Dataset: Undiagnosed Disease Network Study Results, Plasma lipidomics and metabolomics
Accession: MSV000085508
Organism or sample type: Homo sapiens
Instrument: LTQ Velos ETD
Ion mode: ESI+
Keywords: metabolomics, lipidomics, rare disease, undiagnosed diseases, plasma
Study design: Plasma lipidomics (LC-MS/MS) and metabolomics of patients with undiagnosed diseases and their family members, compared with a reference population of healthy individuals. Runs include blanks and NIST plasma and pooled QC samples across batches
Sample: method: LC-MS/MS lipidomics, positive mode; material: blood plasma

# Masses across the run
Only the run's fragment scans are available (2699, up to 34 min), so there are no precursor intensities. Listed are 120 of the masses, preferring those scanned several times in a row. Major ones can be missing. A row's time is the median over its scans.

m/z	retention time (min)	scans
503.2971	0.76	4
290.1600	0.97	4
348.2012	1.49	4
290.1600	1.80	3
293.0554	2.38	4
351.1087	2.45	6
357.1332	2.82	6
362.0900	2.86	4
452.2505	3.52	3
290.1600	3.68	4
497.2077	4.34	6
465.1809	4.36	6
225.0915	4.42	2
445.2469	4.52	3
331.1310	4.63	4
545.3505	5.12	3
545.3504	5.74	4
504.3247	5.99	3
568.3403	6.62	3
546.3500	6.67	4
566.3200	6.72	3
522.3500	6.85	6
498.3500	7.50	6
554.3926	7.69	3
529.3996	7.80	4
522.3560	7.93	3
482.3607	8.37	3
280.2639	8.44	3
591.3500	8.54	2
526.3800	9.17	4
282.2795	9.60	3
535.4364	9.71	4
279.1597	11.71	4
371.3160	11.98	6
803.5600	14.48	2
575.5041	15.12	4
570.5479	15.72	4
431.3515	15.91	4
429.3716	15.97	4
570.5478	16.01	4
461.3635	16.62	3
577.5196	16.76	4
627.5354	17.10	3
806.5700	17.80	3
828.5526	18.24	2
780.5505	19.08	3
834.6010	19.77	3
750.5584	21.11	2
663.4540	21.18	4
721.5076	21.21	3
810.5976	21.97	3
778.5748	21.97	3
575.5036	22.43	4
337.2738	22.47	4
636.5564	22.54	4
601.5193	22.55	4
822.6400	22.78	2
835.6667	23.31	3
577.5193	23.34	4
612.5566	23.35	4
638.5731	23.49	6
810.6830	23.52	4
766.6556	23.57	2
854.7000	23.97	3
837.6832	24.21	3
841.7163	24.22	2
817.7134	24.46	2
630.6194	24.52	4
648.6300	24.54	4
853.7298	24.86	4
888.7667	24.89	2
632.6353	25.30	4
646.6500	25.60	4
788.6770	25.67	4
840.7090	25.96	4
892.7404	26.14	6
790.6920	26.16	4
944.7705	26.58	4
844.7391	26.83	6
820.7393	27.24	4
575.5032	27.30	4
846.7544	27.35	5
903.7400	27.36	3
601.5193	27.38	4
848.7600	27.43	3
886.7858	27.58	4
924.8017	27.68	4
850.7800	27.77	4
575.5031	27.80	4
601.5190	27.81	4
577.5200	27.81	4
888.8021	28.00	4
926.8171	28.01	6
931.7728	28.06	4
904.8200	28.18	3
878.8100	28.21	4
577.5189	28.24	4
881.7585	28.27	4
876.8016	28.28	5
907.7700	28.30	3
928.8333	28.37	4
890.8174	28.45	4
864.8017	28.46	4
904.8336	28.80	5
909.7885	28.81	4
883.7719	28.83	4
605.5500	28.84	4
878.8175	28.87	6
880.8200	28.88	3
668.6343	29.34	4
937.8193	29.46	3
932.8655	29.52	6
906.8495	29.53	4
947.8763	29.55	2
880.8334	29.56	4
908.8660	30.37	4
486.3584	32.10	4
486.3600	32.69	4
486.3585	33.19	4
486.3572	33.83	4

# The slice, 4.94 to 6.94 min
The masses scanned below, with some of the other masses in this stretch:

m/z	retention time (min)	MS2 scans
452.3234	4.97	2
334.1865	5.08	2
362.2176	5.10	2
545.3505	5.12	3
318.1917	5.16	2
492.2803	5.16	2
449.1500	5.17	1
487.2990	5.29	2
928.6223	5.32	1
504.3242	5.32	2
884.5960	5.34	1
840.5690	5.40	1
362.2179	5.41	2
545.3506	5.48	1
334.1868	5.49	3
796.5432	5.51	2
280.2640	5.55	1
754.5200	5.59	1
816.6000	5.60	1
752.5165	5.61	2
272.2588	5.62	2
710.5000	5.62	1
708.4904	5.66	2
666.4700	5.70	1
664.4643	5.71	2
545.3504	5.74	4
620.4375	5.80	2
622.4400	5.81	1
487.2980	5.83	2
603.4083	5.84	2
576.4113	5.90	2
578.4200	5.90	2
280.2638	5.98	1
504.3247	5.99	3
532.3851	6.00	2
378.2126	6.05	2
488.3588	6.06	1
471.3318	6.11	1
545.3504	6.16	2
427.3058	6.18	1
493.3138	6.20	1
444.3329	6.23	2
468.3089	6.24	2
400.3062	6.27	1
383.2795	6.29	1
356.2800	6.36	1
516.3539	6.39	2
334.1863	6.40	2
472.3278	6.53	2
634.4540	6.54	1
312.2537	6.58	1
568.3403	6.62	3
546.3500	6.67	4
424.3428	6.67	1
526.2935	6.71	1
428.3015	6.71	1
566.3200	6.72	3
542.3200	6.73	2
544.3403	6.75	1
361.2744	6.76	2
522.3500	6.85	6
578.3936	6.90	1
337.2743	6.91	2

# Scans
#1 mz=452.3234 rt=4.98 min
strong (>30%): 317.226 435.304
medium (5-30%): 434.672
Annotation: Composition C22H46NO8+; not identified further. This scan alone may not settle the call. Some main peaks are unassigned, so the spectrum may be mixed.

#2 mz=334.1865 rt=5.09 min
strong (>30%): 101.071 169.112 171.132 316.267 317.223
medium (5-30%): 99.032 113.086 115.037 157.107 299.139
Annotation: Composition C15H28NO7+; not identified further. This scan alone may not settle the call. Some main peaks are unassigned, so the spectrum may be mixed.

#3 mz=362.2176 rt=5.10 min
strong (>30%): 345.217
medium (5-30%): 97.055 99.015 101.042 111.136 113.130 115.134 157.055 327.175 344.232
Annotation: Composition C17H32NO7+; not identified further. This scan alone may not settle the call.

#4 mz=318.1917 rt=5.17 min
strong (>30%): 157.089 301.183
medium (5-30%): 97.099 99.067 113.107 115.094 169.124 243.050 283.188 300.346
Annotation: Composition C15H28NO6+; not identified further. This scan alone may not settle the call. Some main peaks are unassigned, so the spectrum may be mixed.

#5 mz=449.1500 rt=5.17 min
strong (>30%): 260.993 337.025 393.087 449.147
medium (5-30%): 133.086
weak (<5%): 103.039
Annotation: Mass differences fit C4H8 to 393.087. Small ions: 133.086 C6H13O3+. Candidate ion formulas, none certain: C20H25N4O6S+ 0.12.

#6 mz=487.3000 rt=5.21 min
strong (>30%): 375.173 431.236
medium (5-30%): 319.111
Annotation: [M+H]+ of C29H43O4P; best candidate, uncertain: CC(C)(C)c1cc2c(c(C(C)(C)C)c1)OP(=O)(O)Oc1c(cc(C(C)(C)C)cc1C(C)(C)C)C2. Confidence 0.52. Likely class: Organic phosphoric acids and derivatives.
Peaks:
431.236 = C25H36O4P+ (loss of C4H8)
375.173 = C21H28O4P+
319.111 = C17H20O4P+
Structure candidates for C29H43O4P [M+H]+, most likely first:
CC(C)(C)c1cc2c(c(C(C)(C)C)c1)OP(=O)(O)Oc1c(cc(C(C)(C)C)cc1C(C)(C)C)C2: 0.52
CC(C)(C)c1ccc2c(C(C)(C)C)c1Cc1c(C(C)(C)C)ccc(c1C(C)(C)C)OP(=O)(O)O2: 0.04
COP1(=O)Oc2c(cc(C(C)(C)C)cc2C(C)(C)C)-c2cc(C(C)(C)C)cc(C(C)(C)C)c2O1: 0.04
CC(C)(C)c1cc2c(c(C(C)(C)C)c1)Cc1c(cc(C(C)(C)C)cc1C(C)(C)C)OP(=O)(O)O2: 0.04
other: 0.36

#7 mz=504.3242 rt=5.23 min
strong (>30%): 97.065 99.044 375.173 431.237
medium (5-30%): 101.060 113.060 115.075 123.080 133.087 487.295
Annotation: Appears at about the same time as scan 6, and the two masses fit one molecule, C29H43O4P, as [M+H]+ there and [M+NH4]+ here. That would make the ion C29H47NO4P+.
Peaks:
431.237 = C25H36O4P+ (loss of C4H11N)
375.173 = C21H28O4P+
123.080 = C8H11O+
97.065 = C6H9O+

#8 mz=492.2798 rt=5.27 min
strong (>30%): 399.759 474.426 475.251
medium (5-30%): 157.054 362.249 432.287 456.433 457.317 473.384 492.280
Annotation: Tentative composition C23H42NO10+. This scan alone may not settle the call. Some main peaks are unassigned, so the spectrum may be mixed.

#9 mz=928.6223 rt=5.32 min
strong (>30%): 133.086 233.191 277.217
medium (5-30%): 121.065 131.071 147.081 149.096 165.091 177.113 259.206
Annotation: Likely formula C46H86O17 ([M+NH4]+, ion C46H90NO17+). Confidence 0.76.
Peaks:
277.217 = C18H29O2+
259.206 = C18H27O+
233.191 = C16H25O+
177.113 = C8H17O4+
165.091 = C10H13O2+
149.096 = C10H13O+
147.081 = C10H11O+
133.086 = C6H13O3+
131.071 = C6H11O3+
121.065 = C8H9O+
Structure candidates for C46H86O17 [M+NH4]+, most likely first:
CC(C)(C)CC(C)(C)c1ccc(OCCOCCOCCOCCOCCOCCOCCOCCOCCOCCOCCOCCOCCOCCOCCOCCO)cc1: 0.27
CCCCCCCCc1ccc(OCCOCCOCCOCCOCCOCCOCCOCCOCCOCCOCCOCCOCCOCCOCCOCCO)cc1: 0.13
other: 0.60

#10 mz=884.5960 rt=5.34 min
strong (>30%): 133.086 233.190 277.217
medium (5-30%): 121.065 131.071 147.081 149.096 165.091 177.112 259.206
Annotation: Likely formula C44H82O16 ([M+NH4]+, ion C44H86NO16+). Confidence 0.72.
Peaks:
277.217 = C18H29O2+
259.206 = C18H27O+
233.190 = C16H25O+
177.112 = C8H17O4+
165.091 = C10H13O2+
149.096 = C10H13O+
147.081 = C10H11O+
133.086 = C6H13O3+
131.071 = C6H11O3+
121.065 = C8H9O+
Structure candidates for C44H82O16 [M+NH4]+, most likely first:
CC(C)(C)CC(C)(C)c1ccc(OCCOCCOCCOCCOCCOCCOCCOCCOCCOCCOCCOCCOCCOCCOCCO)cc1: 0.42
CCCCCCCCc1ccc(OCCOCCOCCOCCOCCOCCOCCOCCOCCOCCOCCOCCOCCOCCOCCO)cc1: 0.12
other: 0.46

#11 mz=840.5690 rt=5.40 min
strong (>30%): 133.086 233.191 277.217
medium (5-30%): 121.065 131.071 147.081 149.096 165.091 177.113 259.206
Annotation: Likely formula C42H78O15 ([M+NH4]+, ion C42H82NO15+). Confidence 0.90.
Peaks:
277.217 = C18H29O2+
259.206 = C18H27O+
233.191 = C16H25O+
177.113 = C8H17O4+
165.091 = C10H13O2+
149.096 = C10H13O+
147.081 = C10H11O+
133.086 = C6H13O3+
131.071 = C6H11O3+
121.065 = C8H9O+
Structure candidates for C42H78O15 [M+NH4]+, most likely first:
Triton X-100.14, CC(C)(C)CC(C)(C)c1ccc(OCCOCCOCCOCCOCCOCCOCCOCCOCCOCCOCCOCCOCCOCCO)cc1: 0.45
CCCCCCCCc1ccc(OCCOCCOCCOCCOCCOCCOCCOCCOCCOCCOCCOCCOCCOCCO)cc1: 0.15
other: 0.40

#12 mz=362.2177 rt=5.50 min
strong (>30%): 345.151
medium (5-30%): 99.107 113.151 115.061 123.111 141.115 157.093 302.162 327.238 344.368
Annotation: Composition C17H32NO7+; not identified further. This scan alone may not settle the call. Some main peaks are unassigned, so the spectrum may be mixed.

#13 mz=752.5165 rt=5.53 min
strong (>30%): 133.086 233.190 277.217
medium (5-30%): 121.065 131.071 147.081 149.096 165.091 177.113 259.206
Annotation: Tentatively CC(C)(C)CC(C)(C)c1ccc(OCCOCCOCCOCCOCCOCCOCCOCCOCCOCCOCCOCCO)cc1 or a related isomer (C38H70O13, [M+NH4]+). Confidence 0.51.
Peaks:
277.217 = C18H29O2+
259.206 = C18H27O+
233.190 = C16H25O+
177.113 = C8H17O4+
165.091 = C10H13O2+
149.096 = C10H13O+
147.081 = C10H11O+
133.086 = C6H13O3+
131.071 = C6H11O3+
121.065 = C8H9O+
Structure candidates for C38H70O13 [M+NH4]+, most likely first:
CC(C)(C)CC(C)(C)c1ccc(OCCOCCOCCOCCOCCOCCOCCOCCOCCOCCOCCOCCO)cc1: 0.42
CCCCCCCCc1ccc(OCCOCCOCCOCCOCCOCCOCCOCCOCCOCCOCCOCCO)cc1: 0.17
other: 0.41

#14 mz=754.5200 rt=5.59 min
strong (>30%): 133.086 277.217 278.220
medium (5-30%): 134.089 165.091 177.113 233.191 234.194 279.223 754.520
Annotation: Small ions: 133.086 C6H13O3+. Possible markers: 133.086 (polyethylene glycol unit).

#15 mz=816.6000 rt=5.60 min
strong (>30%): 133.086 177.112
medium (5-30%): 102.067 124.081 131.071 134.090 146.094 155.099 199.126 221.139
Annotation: Small ions: 133.086 C6H13O3+, 131.071 C6H11O3+. Possible markers: 133.086 (polyethylene glycol unit).

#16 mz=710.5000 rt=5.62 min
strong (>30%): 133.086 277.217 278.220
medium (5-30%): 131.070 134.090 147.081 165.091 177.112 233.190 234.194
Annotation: Small ions: 133.086 C6H13O3+, 131.070 C6H11O3+. Possible markers: 133.086 (polyethylene glycol unit).

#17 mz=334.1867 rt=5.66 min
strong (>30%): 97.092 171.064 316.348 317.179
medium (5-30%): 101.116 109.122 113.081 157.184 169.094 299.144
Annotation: Composition C15H28NO7+; not identified further. This scan alone may not settle the call. Some main peaks are unassigned, so the spectrum may be mixed.

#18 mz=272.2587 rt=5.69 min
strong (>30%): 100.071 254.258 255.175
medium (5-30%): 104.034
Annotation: Composition C16H34NO2+; not identified further. Some main peaks are unassigned, so the spectrum may be mixed.

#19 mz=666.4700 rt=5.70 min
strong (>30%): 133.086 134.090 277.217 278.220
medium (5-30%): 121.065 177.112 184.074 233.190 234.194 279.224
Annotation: Likely formula C34H62O11 ([M+NH4]+, ion C34H66NO11+). The selected precursor is its M+2 isotope peak. Confidence 0.83.

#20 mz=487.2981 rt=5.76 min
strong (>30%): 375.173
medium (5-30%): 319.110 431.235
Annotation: [M+H]+ of C29H43O4P; best candidate, uncertain: CC(C)(C)c1cc2c(c(C(C)(C)C)c1)OP(=O)(O)Oc1c(cc(C(C)(C)C)cc1C(C)(C)C)C2. Confidence 0.54.
Peaks:
431.235 = C25H36O4P+ (loss of C4H8)
375.173 = C21H28O4P+
319.110 = C17H20O4P+
Structure candidates for C29H43O4P [M+H]+, most likely first:
CC(C)(C)c1cc2c(c(C(C)(C)C)c1)OP(=O)(O)Oc1c(cc(C(C)(C)C)cc1C(C)(C)C)C2: 0.54
CC(C)(C)c1ccc2c(C(C)(C)C)c1Cc1c(C(C)(C)C)ccc(c1C(C)(C)C)OP(=O)(O)O2: 0.04
COP1(=O)Oc2c(cc(C(C)(C)C)cc2C(C)(C)C)-c2cc(C(C)(C)C)cc(C(C)(C)C)c2O1: 0.04
CC(C)(C)c1cc2c(c(C(C)(C)C)c1)Cc1c(cc(C(C)(C)C)cc1C(C)(C)C)OP(=O)(O)O2: 0.04
other: 0.34

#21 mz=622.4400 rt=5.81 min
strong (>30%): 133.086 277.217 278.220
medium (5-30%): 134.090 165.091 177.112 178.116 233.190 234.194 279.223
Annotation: Small ions: 133.086 C6H13O3+. Possible markers: 133.086 (polyethylene glycol unit).

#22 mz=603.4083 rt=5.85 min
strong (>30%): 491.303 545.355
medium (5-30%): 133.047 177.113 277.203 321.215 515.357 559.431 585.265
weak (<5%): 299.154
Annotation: Not annotated.

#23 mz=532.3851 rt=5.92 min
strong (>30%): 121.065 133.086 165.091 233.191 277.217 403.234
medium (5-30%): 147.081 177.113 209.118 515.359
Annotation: Likely CC(C)(C)CC(C)(C)c1ccc(OCCOCCOCCOCCOCCOCCOCCO)cc1 (C28H50O8, [M+NH4]+). Confidence 0.74.
Peaks:
515.359 = C28H51O8+ (loss of NH3)
403.234 = C20H35O8+ (*c1ccc(OCCOCCOCCOCCOCCOCCOCCO)cc1)
277.217 = C18H29O2+ (*CCOCCOc1ccc(C(C)(C)CC(C)(C)C)cc1)
233.191 = C16H25O+ (*CCOc1ccc(C(C)(C)CC(C)(C)C)cc1)
209.118 = C12H17O3+
165.091 = C10H13O2+
147.081 = C10H11O+
121.065 = C8H9O+
Structure candidates for C28H50O8 [M+NH4]+, most likely first:
CC(C)(C)CC(C)(C)c1ccc(OCCOCCOCCOCCOCCOCCOCCO)cc1: 0.74
other: 0.26

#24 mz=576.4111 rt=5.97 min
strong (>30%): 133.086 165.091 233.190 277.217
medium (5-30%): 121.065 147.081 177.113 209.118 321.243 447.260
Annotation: [M+NH4]+ of C30H54O9; best candidate, uncertain: Anapoe-X-114, CC(C)(C)CC(C)(C)c1ccc(OCCOCCOCCOCCOCCOCCOCCOCCO)cc1. Confidence 0.61.
Peaks:
447.260 = C22H39O9+
277.217 = C18H29O2+
233.190 = C16H25O+
209.118 = C12H17O3+
177.113 = C8H17O4+
165.091 = C10H13O2+
147.081 = C10H11O+
133.086 = C6H13O3+
121.065 = C8H9O+
Structure candidates for C30H54O9 [M+NH4]+, most likely first:
Anapoe-X-114, CC(C)(C)CC(C)(C)c1ccc(OCCOCCOCCOCCOCCOCCOCCOCCO)cc1: 0.61
other: 0.39

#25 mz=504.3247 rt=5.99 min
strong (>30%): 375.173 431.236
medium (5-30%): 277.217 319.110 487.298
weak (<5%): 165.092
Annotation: Tentative composition C29H47NO4P+. Confidence 0.59.
Peaks:
487.298 = C29H44O4P+ (loss of NH3)
431.236 = C25H36O4P+ (loss of C4H11N)
375.173 = C21H28O4P+
319.110 = C17H20O4P+
Structure candidates for C29H43O4P [M+NH4]+, most likely first:
CC(C)(C)c1cc2c(c(C(C)(C)C)c1)OP(=O)(O)Oc1c(cc(C(C)(C)C)cc1C(C)(C)C)C2: 0.47
other: 0.53

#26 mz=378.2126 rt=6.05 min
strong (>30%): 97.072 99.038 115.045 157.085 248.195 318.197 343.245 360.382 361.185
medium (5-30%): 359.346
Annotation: Mass differences fit NH3 to 361.185.

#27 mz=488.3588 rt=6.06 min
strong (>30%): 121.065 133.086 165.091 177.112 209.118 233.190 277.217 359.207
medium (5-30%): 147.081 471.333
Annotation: Likely CC(C)(C)CC(C)(C)c1ccc(OCCOCCOCCOCCOCCOCCO)cc1 (C26H46O7, [M+NH4]+). Confidence 0.73. Likely class: Benzene and substituted derivatives.
Peaks:
471.333 = C26H47O7+ (loss of NH3)
359.207 = C18H31O7+ (*c1ccc(OCCOCCOCCOCCOCCOCCO)cc1)
233.190 = C16H25O+ (*CCOc1ccc(C(C)(C)CC(C)(C)C)cc1)
209.118 = C12H17O3+
165.091 = C10H13O2+
147.081 = C10H11O+
121.065 = C8H9O+
Structure candidates for C26H46O7 [M+NH4]+, most likely first:
CC(C)(C)CC(C)(C)c1ccc(OCCOCCOCCOCCOCCOCCO)cc1: 0.73
other: 0.27

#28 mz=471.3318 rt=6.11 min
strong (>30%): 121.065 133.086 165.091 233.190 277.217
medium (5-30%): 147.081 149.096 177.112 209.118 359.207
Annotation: Elutes with scan 27, and the two masses fit one molecule, C26H46O7, as [M+NH4]+ there and [M+H]+ here. [M+H]+ of C26H46O7; best candidate, uncertain: CC(C)(C)CC(C)(C)c1ccc(OCCOCCOCCOCCOCCOCCO)cc1. Confidence 0.67.
Peaks:
359.207 = C18H31O7+
277.217 = C18H29O2+
233.190 = C16H25O+
209.118 = C12H17O3+
165.091 = C10H13O2+
149.096 = C10H13O+
147.081 = C10H11O+
121.065 = C8H9O+
Structure candidates for C26H46O7 [M+H]+, most likely first:
CC(C)(C)CC(C)(C)c1ccc(OCCOCCOCCOCCOCCOCCO)cc1: 0.67
other: 0.33

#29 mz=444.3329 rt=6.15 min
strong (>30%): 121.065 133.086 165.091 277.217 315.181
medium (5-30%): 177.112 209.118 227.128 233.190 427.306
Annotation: Likely CC(C)(C)CC(C)(C)c1ccc(OCCOCCOCCOCCOCCO)cc1 (C24H42O6, [M+NH4]+). Confidence 0.71. Likely class: Benzene and substituted derivatives.
Peaks:
427.306 = C24H43O6+ (loss of NH3)
315.181 = C16H27O6+ (*c1ccc(OCCOCCOCCOCCOCCO)cc1)
233.190 = C16H25O+ (*CCOc1ccc(C(C)(C)CC(C)(C)C)cc1)
227.128 = C12H19O4+
209.118 = C12H17O3+
165.091 = C10H13O2+
121.065 = C8H9O+
Structure candidates for C24H42O6 [M+NH4]+, most likely first:
CC(C)(C)CC(C)(C)c1ccc(OCCOCCOCCOCCOCCO)cc1: 0.71
CCCCCC(C)(C)c1ccc(OCCOCCOCCOCCOCCO)cc1: 0.04
other: 0.25

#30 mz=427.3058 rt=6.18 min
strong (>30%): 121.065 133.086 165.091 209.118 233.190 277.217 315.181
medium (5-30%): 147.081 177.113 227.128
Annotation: Comes out with scan 29, and together they fit one molecule, C24H42O6, as [M+NH4]+ there and [M+H]+ here. [M+H]+ of C24H42O6; best candidate, uncertain: CC(C)(C)CC(C)(C)c1ccc(OCCOCCOCCOCCOCCO)cc1. Confidence 0.69. Likely class: Benzene and substituted derivatives.
Peaks:
315.181 = C16H27O6+
277.217 = C18H29O2+
233.190 = C16H25O+
227.128 = C12H19O4+
209.118 = C12H17O3+
165.091 = C10H13O2+
147.081 = C10H11O+
121.065 = C8H9O+
Structure candidates for C24H42O6 [M+H]+, most likely first:
CC(C)(C)CC(C)(C)c1ccc(OCCOCCOCCOCCOCCO)cc1: 0.69
CCCCCC(C)(C)c1ccc(OCCOCCOCCOCCOCCO)cc1: 0.04
other: 0.27

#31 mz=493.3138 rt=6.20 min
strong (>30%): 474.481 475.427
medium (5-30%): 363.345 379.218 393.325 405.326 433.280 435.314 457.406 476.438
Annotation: Composition C26H46NaO7+; not identified further. This ion alone may not settle the call.

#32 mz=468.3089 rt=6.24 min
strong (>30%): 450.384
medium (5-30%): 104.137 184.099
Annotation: Tentative composition C22H47NO7P+. This scan alone may not settle the call. Some main peaks are unassigned, so the spectrum may be mixed.

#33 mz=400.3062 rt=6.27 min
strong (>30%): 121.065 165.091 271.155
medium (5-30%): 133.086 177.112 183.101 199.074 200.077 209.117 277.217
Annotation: Likely Triton X-45(n=4), CC(C)(C)CC(C)(C)c1ccc(OCCOCCOCCOCCO)cc1 (C22H38O5, [M+NH4]+). Confidence 0.73.
Peaks:
271.155 = C14H23O5+ (*c1ccc(OCCOCCOCCOCCO)cc1)
209.117 = C12H17O3+
183.101 = C10H15O3+
165.091 = C10H13O2+
121.065 = C8H9O+
Structure candidates for C22H38O5 [M+NH4]+, most likely first:
Triton X-45(n=4), CC(C)(C)CC(C)(C)c1ccc(OCCOCCOCCOCCO)cc1: 0.73
CCCCCC(C)(C)c1ccc(OCCOCCOCCOCCO)cc1: 0.04
other: 0.23

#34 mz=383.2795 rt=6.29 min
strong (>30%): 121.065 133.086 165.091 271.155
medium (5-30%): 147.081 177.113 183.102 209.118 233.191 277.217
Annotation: Appears at about the same time as scan 33, and the two masses fit one molecule, C22H38O5, as [M+NH4]+ there and [M+H]+ here. So this ion is probably C22H39O5+.
Peaks:
277.217 = C18H29O2+
271.155 = C14H23O5+
233.191 = C16H25O+
209.118 = C12H17O3+
183.102 = C10H15O3+
165.091 = C10H13O2+
147.081 = C10H11O+
121.065 = C8H9O+

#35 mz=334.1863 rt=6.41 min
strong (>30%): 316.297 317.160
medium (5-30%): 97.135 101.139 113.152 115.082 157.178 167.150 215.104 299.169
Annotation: Composition C15H28NO7+; not identified further. This scan alone may not settle the call. Some main peaks are unassigned, so the spectrum may be mixed.

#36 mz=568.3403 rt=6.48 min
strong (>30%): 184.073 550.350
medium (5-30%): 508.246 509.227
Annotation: Composition C30H51NO7P+; not identified further. This scan alone may not settle the call. Some main peaks are unassigned, so the spectrum may be mixed.

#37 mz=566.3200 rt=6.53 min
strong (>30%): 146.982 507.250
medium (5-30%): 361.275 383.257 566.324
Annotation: Likely the lipid LPC 20:4 (C28H50NO7P, [M+Na]+). Confidence 0.89.
Peaks:
566.324 = precursor
507.250 = C25H41NaO7P+ (loss of C3H9N)
361.275 = C23H37O3+
146.982 = C2H5NaO4P+

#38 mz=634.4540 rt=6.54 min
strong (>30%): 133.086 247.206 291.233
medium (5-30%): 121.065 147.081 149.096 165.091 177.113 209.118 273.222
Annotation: [M+NH4]+ of C33H60O10; best candidate, uncertain: Nonoxynol-9, CCCCCCCCCc1ccc(OCCOCCOCCOCCOCCOCCOCCOCCOCCO)cc1. Confidence 0.52. Likely class: Phenol ethers.
Peaks:
291.233 = C19H31O2+
273.222 = C19H29O+
247.206 = C17H27O+
209.118 = C12H17O3+
177.113 = C8H17O4+
165.091 = C10H13O2+
149.096 = C10H13O+
147.081 = C10H11O+
133.086 = C6H13O3+
121.065 = C8H9O+
Structure candidates for C33H60O10 [M+NH4]+, most likely first:
Nonoxynol-9, CCCCCCCCCc1ccc(OCCOCCOCCOCCOCCOCCOCCOCCOCCO)cc1: 0.52
CCC(C)CCC(CC)c1ccc(OCCOCCOCCOCCOCCOCCOCCOCCOCCO)cc1: 0.07
CCC(C)CC(C)(CC)c1ccc(OCCOCCOCCOCCOCCOCCOCCOCCOCCO)cc1: 0.06
CCCCCCC(C)(C)c1ccc(OCCOCCOCCOCCOCCOCCOCCOCCOCCO)cc1: 0.05
other: 0.30

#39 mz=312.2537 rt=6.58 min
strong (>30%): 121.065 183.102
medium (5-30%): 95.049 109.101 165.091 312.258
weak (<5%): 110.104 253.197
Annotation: Likely NP-40, CC(C)(C)CC(C)(C)c1ccc(OCCOCCO)cc1 (C18H30O3, [M+NH4]+). Confidence 0.75.
Peaks:
183.102 = C10H15O3+ (*c1ccc(OCCOCCO)cc1)
165.091 = C10H13O2+
121.065 = C8H9O+
109.101 = C8H13+
95.049 = C6H7O+
Structure candidates for C18H30O3 [M+NH4]+, most likely first:
NP-40, CC(C)(C)CC(C)(C)c1ccc(OCCOCCO)cc1: 0.75
other: 0.25

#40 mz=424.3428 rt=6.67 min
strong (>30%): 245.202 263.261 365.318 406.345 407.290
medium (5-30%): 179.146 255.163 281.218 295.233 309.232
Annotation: Tentative composition C25H46NO4+. This scan alone may not settle the call.

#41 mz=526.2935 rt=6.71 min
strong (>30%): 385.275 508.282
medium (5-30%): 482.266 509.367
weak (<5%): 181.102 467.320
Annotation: Tentative composition C30H36N7O2+. This scan alone may not settle the call.

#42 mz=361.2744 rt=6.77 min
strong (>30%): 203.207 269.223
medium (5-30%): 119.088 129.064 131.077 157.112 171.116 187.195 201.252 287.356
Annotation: Tentative composition C23H37O3+. Some main peaks are unassigned, so the spectrum may be mixed.

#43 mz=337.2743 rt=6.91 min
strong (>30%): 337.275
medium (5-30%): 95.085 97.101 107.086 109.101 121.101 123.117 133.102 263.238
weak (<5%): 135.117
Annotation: Tentatively the lipid MG 18:2 (C21H38O4, [M+H-H2O]+). Confidence 0.65.
Peaks:
337.275 = precursor
263.238 = C18H31O+ (loss of C3H6O2)
135.117 = C10H15+
133.102 = C10H13+
123.117 = C9H15+
121.101 = C9H13+
109.101 = C8H13+
107.086 = C8H11+
97.101 = C7H13+
95.085 = C7H11+

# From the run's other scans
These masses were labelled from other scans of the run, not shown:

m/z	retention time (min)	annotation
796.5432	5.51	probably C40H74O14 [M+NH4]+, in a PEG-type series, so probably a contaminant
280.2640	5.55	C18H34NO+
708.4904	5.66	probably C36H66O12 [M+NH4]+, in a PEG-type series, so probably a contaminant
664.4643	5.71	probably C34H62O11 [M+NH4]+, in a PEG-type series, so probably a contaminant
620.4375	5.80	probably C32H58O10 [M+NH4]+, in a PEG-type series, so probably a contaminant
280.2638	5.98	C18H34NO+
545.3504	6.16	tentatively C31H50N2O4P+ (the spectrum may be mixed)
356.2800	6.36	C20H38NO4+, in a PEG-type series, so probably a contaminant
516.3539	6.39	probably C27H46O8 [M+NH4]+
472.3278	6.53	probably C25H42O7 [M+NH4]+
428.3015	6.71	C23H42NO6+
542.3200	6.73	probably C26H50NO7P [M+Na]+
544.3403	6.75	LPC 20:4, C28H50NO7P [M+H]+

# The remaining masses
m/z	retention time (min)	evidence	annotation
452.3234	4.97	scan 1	probably C22H46NO8+ (the spectrum may be mixed)
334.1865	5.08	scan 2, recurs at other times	probably C15H28NO7+ (the spectrum may be mixed) (perhaps background, or a peak's tail)
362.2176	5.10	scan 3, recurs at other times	probably C17H32NO7+ (perhaps background, or a peak's tail)
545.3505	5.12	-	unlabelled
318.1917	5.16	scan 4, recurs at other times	probably C15H28NO6+ (the spectrum may be mixed) (perhaps background, or a peak's tail)
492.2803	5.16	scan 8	tentatively C23H42NO10+ (the spectrum may be mixed)
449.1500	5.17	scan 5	unlabelled
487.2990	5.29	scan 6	tentatively CC(C)(C)c1cc2c(c(C(C)(C)C)c1)OP(=O)(O)Oc1c(cc(C(C)(C)C)cc1C(C)(C)C)C2, C29H43O4P [M+H]+, usually a lab contaminant
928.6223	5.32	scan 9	probably C46H86O17 [M+NH4]+, in a PEG-type series, so probably a contaminant
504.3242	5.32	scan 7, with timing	probably [M+NH4]+ of the molecule that gives 487.2990 (C29H43O4P), usually a lab contaminant
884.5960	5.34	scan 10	probably C44H82O16 [M+NH4]+, in a PEG-type series, so probably a contaminant
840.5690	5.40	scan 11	probably C42H78O15 [M+NH4]+, in a PEG-type series, so probably a contaminant
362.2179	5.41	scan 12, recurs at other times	probably C17H32NO7+ (the spectrum may be mixed) (perhaps background, or a peak's tail)
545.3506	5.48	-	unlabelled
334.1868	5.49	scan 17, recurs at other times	probably C15H28NO7+ (the spectrum may be mixed) (perhaps background, or a peak's tail)
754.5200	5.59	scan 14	unlabelled
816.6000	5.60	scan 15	unlabelled
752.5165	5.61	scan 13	tentatively CC(C)(C)CC(C)(C)c1ccc(OCCOCCOCCOCCOCCOCCOCCOCCOCCOCCOCCOCCO)cc1 or an isomer, C38H70O13 [M+NH4]+, usually a lab contaminant
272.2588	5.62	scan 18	probably C16H34NO2+ (the spectrum may be mixed)
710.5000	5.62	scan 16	unlabelled
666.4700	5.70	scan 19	perhaps an isotope peak of C34H66NO11+
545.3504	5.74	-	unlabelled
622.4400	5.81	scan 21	unlabelled
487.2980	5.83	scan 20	tentatively CC(C)(C)c1cc2c(c(C(C)(C)C)c1)OP(=O)(O)Oc1c(cc(C(C)(C)C)cc1C(C)(C)C)C2, C29H43O4P [M+H]+, usually a lab contaminant
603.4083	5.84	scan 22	unlabelled
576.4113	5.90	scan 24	tentatively Anapoe-X-114, C30H54O9 [M+NH4]+, usually a lab contaminant
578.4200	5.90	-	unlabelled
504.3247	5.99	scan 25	tentatively C29H47NO4P+
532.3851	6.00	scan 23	likely CC(C)(C)CC(C)(C)c1ccc(OCCOCCOCCOCCOCCOCCOCCO)cc1, C28H50O8 [M+NH4]+, usually a lab contaminant
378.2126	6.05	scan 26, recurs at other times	unlabelled (perhaps background, or a peak's tail)
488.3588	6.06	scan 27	likely CC(C)(C)CC(C)(C)c1ccc(OCCOCCOCCOCCOCCOCCO)cc1, C26H46O7 [M+NH4]+, usually a lab contaminant
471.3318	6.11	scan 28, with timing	probably [M+H]+ of the molecule that gives 488.3588 (C26H46O7), usually a lab contaminant
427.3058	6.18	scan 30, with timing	probably [M+H]+ of the molecule that gives 444.3329 (likely CC(C)(C)CC(C)(C)c1ccc(OCCOCCOCCOCCOCCO)cc1), usually a lab contaminant
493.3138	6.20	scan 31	probably C26H46NaO7+
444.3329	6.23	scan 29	likely CC(C)(C)CC(C)(C)c1ccc(OCCOCCOCCOCCOCCO)cc1, C24H42O6 [M+NH4]+, usually a lab contaminant
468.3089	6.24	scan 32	tentatively C22H47NO7P+ (the spectrum may be mixed)
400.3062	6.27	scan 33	likely Triton X-45(n=4), C22H38O5 [M+NH4]+, usually a lab contaminant
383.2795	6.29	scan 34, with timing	probably [M+H]+ of the molecule that gives 400.3062 (likely Triton X-45(n=4)), usually a lab contaminant
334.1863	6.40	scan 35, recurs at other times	probably C15H28NO7+ (the spectrum may be mixed) (perhaps background, or a peak's tail)
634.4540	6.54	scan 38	tentatively Nonoxynol-9, C33H60O10 [M+NH4]+, usually a lab contaminant
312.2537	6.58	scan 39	likely NP-40, C18H30O3 [M+NH4]+, usually a lab contaminant
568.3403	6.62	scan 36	probably C30H51NO7P+ (the spectrum may be mixed)
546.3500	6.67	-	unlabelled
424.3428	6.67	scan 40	tentatively C25H46NO4+
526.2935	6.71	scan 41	tentatively C30H36N7O2+
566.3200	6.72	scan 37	likely LPC 20:4, C28H50NO7P [M+Na]+
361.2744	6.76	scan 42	tentatively C23H37O3+ (the spectrum may be mixed)
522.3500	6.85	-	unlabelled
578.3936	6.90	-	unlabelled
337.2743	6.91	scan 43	tentatively MG 18:2, C21H38O4 [M+H-H2O]+

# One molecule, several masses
- At 5.29 min, 2 masses probably come from one molecule, tentatively CC(C)(C)c1cc2c(c(C(C)(C)C)c1)OP(=O)(O)Oc1c(cc(C(C)(C)C)cc1C(C)(C)C)C2 (C29H43O4P), usually a lab contaminant: 487.2990 [M+H]+ and 504.3242 [M+NH4]+.
- At 6.06 min, 2 masses probably come from one molecule, likely CC(C)(C)CC(C)(C)c1ccc(OCCOCCOCCOCCOCCOCCO)cc1 (C26H46O7), usually a lab contaminant: 488.3588 [M+NH4]+ and 471.3318 [M+H]+.
- At 6.23 min, 2 masses probably come from one molecule, likely CC(C)(C)CC(C)(C)c1ccc(OCCOCCOCCOCCOCCO)cc1 (C24H42O6), usually a lab contaminant: 444.3329 [M+NH4]+ and 427.3058 [M+H]+.
- At 6.27 min, 2 masses probably come from one molecule, likely Triton X-45(n=4) (C22H38O5), usually a lab contaminant: 400.3062 [M+NH4]+ and 383.2795 [M+H]+.